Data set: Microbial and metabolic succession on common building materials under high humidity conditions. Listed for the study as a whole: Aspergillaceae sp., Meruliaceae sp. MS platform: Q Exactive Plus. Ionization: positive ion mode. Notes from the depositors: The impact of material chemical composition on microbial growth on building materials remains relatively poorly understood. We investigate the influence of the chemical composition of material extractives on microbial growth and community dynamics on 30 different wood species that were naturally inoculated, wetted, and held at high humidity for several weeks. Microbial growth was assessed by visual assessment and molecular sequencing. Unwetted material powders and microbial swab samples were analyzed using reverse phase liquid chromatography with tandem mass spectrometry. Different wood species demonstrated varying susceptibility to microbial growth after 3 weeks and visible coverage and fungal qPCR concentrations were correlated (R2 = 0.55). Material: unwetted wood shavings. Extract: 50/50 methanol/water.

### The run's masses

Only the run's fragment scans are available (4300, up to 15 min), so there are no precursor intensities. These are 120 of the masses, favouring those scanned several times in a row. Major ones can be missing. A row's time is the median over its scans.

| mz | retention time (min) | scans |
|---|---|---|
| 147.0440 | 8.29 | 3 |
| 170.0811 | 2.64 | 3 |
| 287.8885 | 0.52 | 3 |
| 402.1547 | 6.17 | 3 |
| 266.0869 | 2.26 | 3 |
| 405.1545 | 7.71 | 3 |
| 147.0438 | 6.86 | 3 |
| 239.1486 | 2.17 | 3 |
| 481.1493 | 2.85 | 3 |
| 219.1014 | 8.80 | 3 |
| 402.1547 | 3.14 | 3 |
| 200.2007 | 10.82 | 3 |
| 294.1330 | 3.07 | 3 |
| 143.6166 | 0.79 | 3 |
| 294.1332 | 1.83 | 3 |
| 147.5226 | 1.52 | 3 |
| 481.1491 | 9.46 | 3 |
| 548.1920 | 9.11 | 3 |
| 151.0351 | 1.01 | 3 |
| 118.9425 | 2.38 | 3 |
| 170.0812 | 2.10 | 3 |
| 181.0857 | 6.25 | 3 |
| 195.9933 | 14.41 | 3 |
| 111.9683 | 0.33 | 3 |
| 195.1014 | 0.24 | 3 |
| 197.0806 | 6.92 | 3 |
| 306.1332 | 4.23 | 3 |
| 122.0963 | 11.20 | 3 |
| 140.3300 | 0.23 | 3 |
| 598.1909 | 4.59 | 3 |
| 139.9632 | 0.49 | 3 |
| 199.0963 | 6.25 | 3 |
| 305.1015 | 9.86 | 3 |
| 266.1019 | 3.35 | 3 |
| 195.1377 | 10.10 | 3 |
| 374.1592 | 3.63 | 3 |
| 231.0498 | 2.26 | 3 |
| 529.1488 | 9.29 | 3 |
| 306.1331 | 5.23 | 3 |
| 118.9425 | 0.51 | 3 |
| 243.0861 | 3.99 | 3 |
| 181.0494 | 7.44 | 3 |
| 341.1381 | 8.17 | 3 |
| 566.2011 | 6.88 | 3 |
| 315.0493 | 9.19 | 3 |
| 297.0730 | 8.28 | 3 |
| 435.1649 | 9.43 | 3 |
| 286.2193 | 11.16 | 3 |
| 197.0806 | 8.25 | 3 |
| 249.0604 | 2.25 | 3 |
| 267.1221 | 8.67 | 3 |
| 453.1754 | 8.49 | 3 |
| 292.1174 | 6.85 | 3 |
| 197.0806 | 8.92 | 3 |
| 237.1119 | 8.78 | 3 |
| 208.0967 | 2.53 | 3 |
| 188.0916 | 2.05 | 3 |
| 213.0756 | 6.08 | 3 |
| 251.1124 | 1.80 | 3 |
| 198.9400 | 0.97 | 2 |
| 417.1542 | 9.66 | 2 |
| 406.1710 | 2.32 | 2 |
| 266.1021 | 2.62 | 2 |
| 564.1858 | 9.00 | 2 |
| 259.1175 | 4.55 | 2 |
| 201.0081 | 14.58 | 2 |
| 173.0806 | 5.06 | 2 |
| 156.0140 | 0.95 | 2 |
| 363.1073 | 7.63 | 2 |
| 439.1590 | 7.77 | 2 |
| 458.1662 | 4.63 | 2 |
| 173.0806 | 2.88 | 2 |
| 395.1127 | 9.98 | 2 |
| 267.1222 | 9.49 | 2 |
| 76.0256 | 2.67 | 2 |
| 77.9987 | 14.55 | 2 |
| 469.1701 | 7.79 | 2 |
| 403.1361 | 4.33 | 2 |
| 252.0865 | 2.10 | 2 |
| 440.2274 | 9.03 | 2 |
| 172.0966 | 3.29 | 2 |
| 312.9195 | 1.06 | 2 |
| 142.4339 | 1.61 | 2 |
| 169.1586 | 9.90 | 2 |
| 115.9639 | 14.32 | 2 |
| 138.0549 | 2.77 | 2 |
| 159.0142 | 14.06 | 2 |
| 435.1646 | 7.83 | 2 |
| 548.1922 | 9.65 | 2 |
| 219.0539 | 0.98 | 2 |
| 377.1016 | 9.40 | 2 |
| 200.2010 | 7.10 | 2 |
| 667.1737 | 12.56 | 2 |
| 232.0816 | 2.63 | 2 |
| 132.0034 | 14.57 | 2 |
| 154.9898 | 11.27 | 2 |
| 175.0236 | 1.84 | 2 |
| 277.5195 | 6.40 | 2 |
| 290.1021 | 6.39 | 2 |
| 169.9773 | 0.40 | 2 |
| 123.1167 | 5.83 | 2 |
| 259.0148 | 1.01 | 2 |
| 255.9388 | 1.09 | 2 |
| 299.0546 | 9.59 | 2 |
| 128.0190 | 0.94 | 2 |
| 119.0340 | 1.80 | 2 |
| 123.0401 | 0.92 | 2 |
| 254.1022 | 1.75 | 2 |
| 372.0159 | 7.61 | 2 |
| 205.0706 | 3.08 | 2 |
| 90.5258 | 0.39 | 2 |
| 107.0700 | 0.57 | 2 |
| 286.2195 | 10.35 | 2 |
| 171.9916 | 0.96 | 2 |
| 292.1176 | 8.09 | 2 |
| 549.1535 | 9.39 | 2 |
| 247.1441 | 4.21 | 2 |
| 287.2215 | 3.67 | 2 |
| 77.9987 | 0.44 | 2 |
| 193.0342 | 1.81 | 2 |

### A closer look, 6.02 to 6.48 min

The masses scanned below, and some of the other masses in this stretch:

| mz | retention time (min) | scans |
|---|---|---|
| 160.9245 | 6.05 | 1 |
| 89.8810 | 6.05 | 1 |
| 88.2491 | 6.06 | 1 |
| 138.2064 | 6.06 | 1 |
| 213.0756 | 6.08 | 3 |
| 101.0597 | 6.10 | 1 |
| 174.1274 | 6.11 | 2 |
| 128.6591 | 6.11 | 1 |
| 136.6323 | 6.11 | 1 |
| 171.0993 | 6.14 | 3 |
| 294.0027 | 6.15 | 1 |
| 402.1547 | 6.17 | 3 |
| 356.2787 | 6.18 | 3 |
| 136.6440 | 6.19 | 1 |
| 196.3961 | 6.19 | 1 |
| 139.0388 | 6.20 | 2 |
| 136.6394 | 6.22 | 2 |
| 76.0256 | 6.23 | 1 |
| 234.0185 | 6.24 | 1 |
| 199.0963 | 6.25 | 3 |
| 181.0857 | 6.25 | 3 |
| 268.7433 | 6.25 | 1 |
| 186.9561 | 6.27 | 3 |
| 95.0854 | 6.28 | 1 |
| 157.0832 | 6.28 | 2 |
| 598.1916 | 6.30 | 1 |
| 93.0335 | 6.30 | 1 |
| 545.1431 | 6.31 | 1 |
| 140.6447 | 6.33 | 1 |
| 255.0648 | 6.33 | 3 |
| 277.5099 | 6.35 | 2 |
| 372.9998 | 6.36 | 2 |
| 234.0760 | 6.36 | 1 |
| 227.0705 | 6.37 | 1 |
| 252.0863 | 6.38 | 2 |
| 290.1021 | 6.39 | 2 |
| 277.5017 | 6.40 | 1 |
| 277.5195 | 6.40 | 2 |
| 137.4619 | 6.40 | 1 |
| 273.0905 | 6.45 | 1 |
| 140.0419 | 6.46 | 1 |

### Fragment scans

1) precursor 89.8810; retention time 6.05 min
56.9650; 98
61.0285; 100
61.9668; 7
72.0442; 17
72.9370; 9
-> No annotation.

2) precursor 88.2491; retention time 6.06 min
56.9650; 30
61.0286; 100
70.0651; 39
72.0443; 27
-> Not annotated.

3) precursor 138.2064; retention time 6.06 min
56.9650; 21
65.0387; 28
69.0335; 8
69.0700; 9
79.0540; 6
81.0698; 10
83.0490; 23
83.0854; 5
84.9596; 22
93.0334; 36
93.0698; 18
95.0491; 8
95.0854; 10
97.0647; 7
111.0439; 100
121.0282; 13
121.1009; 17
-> Unknown.

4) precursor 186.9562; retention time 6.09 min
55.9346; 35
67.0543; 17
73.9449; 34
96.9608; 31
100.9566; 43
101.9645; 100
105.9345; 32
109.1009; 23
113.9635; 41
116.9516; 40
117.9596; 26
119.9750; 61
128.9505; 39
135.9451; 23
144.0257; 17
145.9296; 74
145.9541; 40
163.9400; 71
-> Likely inorganic or metal-containing ion. (p = 0.80)

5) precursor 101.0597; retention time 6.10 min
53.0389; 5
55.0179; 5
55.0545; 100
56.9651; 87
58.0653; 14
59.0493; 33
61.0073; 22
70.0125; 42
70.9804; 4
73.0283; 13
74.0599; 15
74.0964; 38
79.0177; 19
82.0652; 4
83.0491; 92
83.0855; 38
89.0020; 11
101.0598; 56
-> Ion formula C5H9O2+; adduct and structure open. May be an in-source fragment.

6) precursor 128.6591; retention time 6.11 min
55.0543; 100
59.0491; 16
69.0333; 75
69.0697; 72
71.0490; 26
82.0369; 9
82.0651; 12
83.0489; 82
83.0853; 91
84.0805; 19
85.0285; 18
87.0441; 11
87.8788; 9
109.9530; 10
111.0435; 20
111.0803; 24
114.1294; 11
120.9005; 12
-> Unknown.

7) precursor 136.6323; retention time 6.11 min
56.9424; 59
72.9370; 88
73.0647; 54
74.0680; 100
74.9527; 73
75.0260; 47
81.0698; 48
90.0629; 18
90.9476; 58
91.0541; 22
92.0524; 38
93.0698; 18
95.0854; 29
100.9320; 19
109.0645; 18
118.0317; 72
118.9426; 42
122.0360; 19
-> Not annotated.

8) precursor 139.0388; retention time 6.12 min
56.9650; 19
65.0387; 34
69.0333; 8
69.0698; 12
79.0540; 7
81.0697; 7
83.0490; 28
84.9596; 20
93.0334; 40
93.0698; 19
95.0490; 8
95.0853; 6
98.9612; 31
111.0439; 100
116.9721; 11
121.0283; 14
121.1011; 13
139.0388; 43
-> Tentatively 3,4-Dihydroxybenzaldehyde, O=Cc1ccc(O)c(O)c1 (C7H6O3, [M+H]+). (p = 0.59).
Assigned peaks: m/z 65.0387 C5H5+ | m/z 69.0333 C4H5O+ | m/z 83.0490 C5H7O+ | m/z 93.0334 C6H5O+ | m/z 95.0490 C6H7O+ | m/z 111.0439 C6H7O2+ | m/z 121.0283 C7H5O2+ | m/z 139.0388 C7H7O3+ (precursor)
Possible structures for C7H6O3 [M+H]+ (probability): 3,4-Dihydroxybenzaldehyde, O=Cc1ccc(O)c(O)c1: 59% | 2,3-Dihydroxybenzaldehyde, O=Cc1cccc(O)c1O: 6% | 2,5-Dihydroxybenzaldehyde, O=Cc1cc(O)ccc1O: 4% | none of these: 31%

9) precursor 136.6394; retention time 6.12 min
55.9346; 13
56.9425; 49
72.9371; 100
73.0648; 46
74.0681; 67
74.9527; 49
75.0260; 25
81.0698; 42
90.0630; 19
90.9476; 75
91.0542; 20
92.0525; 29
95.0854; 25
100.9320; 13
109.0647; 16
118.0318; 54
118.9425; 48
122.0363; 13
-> No confident match or formula.

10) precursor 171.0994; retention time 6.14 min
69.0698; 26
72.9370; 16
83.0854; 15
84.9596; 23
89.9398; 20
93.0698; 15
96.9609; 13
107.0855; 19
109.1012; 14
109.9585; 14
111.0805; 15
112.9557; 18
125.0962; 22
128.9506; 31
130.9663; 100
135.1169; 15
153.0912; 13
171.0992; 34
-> Tentative composition C7H16NaO3+. Another ion of the same compound would help confirm this. Much of the strong signal is not assigned to this ion.

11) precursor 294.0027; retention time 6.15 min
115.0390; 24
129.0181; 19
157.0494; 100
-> Small ions: 157.0494 C7H9O4+, 129.0181 C5H5O4+, 115.0390 C5H7O3+.

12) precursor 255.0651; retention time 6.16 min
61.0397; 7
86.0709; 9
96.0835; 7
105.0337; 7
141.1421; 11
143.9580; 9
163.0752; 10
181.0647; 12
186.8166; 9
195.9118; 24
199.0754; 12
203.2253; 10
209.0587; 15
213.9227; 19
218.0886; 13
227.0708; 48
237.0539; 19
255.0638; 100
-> Ion C15H11O4+, likely [M+H]+ of C15H10O4; structure open.

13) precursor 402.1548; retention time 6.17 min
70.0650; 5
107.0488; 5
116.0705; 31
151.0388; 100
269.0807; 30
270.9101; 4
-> Tentative composition C21H24NO7+. (p = 0.68).
Assigned peaks: m/z 70.0650 C4H8N+ | m/z 107.0488 C7H7O+ | m/z 116.0705 C5H10NO2+ | m/z 151.0388 C8H7O3+ | m/z 269.0807 C16H13O4+

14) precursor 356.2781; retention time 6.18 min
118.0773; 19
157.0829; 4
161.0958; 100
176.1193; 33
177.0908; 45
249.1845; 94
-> Tentatively 1,4-bis(2-tert-butylperoxypropan-2-yl)benzene, CC(C)(C)OOC(C)(C)c1ccc(C(C)(C)OOC(C)(C)C)cc1 (C20H34O4, [M+NH4]+). (p = 0.57).
Assigned peaks: m/z 118.0773 C9H10+• | m/z 161.0958 C11H13O+ | m/z 176.1193 C12H16O+• | m/z 177.0908 C11H13O2+
Possible structures for C20H34O4 [M+NH4]+ (probability): 1,4-bis(2-tert-butylperoxypropan-2-yl)benzene, CC(C)(C)OOC(C)(C)c1ccc(C(C)(C)OOC(C)(C)C)cc1: 57% | none of these: 43%

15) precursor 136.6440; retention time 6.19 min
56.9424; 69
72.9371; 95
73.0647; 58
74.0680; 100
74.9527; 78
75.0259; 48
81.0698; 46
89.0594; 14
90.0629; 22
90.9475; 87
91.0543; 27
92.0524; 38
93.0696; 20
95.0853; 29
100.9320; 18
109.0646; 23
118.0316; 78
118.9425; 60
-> Not annotated.

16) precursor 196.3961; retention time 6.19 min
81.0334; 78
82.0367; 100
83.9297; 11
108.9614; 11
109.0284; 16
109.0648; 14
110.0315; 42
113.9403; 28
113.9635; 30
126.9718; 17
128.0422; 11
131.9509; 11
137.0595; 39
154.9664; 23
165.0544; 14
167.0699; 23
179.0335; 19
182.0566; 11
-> Unknown.

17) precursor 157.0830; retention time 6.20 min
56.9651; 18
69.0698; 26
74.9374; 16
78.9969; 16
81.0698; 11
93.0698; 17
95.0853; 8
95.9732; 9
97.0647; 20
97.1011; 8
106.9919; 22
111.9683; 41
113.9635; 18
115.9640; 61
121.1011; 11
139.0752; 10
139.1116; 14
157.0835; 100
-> Tentative composition C6H14NaO3+. This spectrum alone may not be enough to confirm it. Much of the strong signal is not assigned to this ion.

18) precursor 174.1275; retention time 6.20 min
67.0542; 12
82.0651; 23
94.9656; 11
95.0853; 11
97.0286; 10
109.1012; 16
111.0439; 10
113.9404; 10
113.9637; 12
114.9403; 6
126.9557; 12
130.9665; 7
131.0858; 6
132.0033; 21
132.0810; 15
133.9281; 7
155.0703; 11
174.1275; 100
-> Tentative composition C12H16N+. A better scan would help confirm this.

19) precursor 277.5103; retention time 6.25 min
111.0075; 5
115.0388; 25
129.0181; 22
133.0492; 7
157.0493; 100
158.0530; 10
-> No annotation.

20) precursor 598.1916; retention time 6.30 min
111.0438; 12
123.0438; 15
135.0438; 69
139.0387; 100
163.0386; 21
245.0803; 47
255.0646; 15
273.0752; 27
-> Ion C30H32NO12+, likely [M+NH4]+ of C30H28O12; structure open. (p = 0.95).
Assigned peaks: m/z 111.0438 C6H7O2+ | m/z 123.0438 C7H7O2+ | m/z 135.0438 C8H7O2+ | m/z 139.0387 C7H7O3+ | m/z 163.0386 C9H7O3+ | m/z 245.0803 C14H13O4+ | m/z 255.0646 C15H11O4+ | m/z 273.0752 C15H13O5+

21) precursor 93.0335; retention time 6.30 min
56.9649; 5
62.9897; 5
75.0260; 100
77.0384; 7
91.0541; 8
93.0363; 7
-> Tentative composition C6H5O+. Another ion of the same compound would help confirm this.

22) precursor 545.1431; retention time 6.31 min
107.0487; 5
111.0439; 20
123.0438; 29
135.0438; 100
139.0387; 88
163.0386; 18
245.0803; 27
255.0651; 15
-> Elutes with scan 20, and together they fit one molecule, C30H28O12, as [M+NH4]+ there and [M+H-2H2O]+ here. The ion is then C30H25O10+.
Assigned peaks: m/z 107.0487 C7H7O+ | m/z 111.0439 C6H7O2+ | m/z 123.0438 C7H7O2+ | m/z 135.0438 C8H7O2+ | m/z 139.0387 C7H7O3+ | m/z 163.0386 C9H7O3+ | m/z 245.0803 C14H13O4+ | m/z 255.0651 C15H11O4+
Possible structures for C15H12O5 [2M+H]+ (probability): 2',4',7-trihydroxyisoflavanone, O=C1c2ccc(O)cc2OCC1c1ccc(O)cc1O: 10% | 3',4',7-trihydroxyisoflavanone, O=C1c2ccc(O)cc2OCC1c1ccc(O)c(O)c1: 5% | none of these: 85%

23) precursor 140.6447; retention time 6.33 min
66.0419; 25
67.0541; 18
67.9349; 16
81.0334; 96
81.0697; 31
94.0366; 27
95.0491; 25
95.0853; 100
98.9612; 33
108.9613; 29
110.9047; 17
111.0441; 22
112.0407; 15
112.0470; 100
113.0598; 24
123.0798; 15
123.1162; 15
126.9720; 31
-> Unassigned.

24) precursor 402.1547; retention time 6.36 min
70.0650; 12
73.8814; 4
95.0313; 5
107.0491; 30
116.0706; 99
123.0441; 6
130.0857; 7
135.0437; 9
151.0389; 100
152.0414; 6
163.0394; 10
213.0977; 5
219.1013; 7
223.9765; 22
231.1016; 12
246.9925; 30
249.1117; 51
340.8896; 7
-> Tentative composition C21H24NO7+. Another ion of the same compound would help confirm this. (p = 0.52).
Assigned peaks: m/z 70.0650 C4H8N+ | m/z 107.0491 C7H7O+ | m/z 116.0706 C5H10NO2+ | m/z 123.0441 C7H7O2+ | m/z 130.0857 C6H12NO2+ | m/z 135.0437 C8H7O2+ | m/z 151.0389 C8H7O3+ | m/z 163.0394 C9H7O3+ | m/z 219.1013 C13H15O3+ | m/z 231.1016 C14H15O3+ | m/z 249.1117 C14H17O4+

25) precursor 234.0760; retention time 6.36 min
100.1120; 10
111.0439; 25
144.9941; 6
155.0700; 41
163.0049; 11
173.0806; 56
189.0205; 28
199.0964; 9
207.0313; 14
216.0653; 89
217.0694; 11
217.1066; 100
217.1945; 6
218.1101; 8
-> Ion C12H12NO4+, likely [M+H]+ of C12H11NO4; structure open. Much of the strong signal is not assigned to this ion.

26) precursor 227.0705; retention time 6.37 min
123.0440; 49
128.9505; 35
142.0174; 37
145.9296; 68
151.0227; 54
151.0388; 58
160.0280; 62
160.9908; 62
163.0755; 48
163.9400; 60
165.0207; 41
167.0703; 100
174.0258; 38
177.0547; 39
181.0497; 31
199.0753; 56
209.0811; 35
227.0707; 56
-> Ion C14H11O3+, likely [M+H]+ of C14H10O3; structure open. Much of the strong signal is not assigned to this ion.

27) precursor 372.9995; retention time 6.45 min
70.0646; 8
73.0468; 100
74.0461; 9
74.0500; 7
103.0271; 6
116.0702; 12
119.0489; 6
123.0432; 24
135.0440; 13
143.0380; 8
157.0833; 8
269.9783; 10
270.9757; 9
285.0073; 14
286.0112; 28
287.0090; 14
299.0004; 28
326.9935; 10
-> Likely siloxane background ion. (p = 0.95)

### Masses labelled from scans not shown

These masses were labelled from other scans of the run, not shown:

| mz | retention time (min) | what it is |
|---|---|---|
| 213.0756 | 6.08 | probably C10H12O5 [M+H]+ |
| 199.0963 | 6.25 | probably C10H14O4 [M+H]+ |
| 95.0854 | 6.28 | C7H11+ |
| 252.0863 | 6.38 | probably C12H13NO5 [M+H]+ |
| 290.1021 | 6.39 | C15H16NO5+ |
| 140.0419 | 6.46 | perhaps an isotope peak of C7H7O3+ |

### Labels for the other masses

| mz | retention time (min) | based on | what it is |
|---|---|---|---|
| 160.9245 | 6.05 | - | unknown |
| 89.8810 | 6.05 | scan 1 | unknown |
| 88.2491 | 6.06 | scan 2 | unknown |
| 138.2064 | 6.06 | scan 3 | unknown |
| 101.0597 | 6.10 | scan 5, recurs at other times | probably C5H9O2+ (perhaps background, or a peak's tail) |
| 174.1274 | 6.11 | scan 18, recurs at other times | tentatively C12H16N+ (perhaps background, or a peak's tail) |
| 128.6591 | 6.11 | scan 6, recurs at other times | unknown (perhaps background, or a peak's tail) |
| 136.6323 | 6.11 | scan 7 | unknown |
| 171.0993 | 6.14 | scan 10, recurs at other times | tentatively C7H16NaO3+ (the spectrum may be mixed) (perhaps background, or a peak's tail) |
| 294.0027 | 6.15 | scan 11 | unknown |
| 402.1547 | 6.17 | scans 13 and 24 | tentatively C21H24NO7+ |
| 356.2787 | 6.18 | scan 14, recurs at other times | tentatively 1,4-bis(2-tert-butylperoxypropan-2-yl)benzene, C20H34O4 [M+NH4]+, usually a lab contaminant (perhaps background, or a peak's tail) |
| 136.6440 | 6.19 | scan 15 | unknown |
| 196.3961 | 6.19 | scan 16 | unknown |
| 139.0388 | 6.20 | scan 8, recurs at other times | tentatively 3,4-Dihydroxybenzaldehyde, C7H6O3 [M+H]+ (perhaps background, or a peak's tail) |
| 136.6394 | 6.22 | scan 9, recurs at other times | unknown (perhaps background, or a peak's tail) |
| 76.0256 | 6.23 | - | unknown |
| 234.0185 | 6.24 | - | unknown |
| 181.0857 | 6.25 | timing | probably [M+H-H2O]+ of the molecule that gives 199.0963 (C10H14O4) |
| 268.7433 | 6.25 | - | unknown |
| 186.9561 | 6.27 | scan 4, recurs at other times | probably an inorganic or metal-containing ion (perhaps background, or a peak's tail) |
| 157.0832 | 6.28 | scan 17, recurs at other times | tentatively C6H14NaO3+ (the spectrum may be mixed) (perhaps background, or a peak's tail) |
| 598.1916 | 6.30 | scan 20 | probably C30H28O12 [M+NH4]+ |
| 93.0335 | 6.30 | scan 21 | tentatively C6H5O+ |
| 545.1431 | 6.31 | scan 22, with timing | probably [M+H-2H2O]+ of the molecule that gives 598.1916 (C30H28O12) |
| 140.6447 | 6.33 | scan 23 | unknown |
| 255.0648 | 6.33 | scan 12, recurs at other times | probably C15H10O4 [M+H]+ (perhaps background, or a peak's tail) |
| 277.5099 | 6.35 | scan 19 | unknown |
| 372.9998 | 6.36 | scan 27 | probably a siloxane background ion |
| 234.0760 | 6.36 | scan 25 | probably C12H11NO4 [M+H]+ (the spectrum may be mixed) |
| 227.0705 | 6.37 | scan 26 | probably C14H10O3 [M+H]+ (the spectrum may be mixed) |
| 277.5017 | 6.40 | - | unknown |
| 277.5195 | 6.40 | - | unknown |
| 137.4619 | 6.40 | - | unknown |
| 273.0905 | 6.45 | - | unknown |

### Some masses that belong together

- At 6.25 min, 2 masses probably come from one molecule, C10H14O4: 199.0963 [M+H]+ and 181.0857 [M+H-H2O]+.
- At 6.30 min, 2 masses probably come from one molecule, C30H28O12: 598.1916 [M+NH4]+ and 545.1431 [M+H-2H2O]+.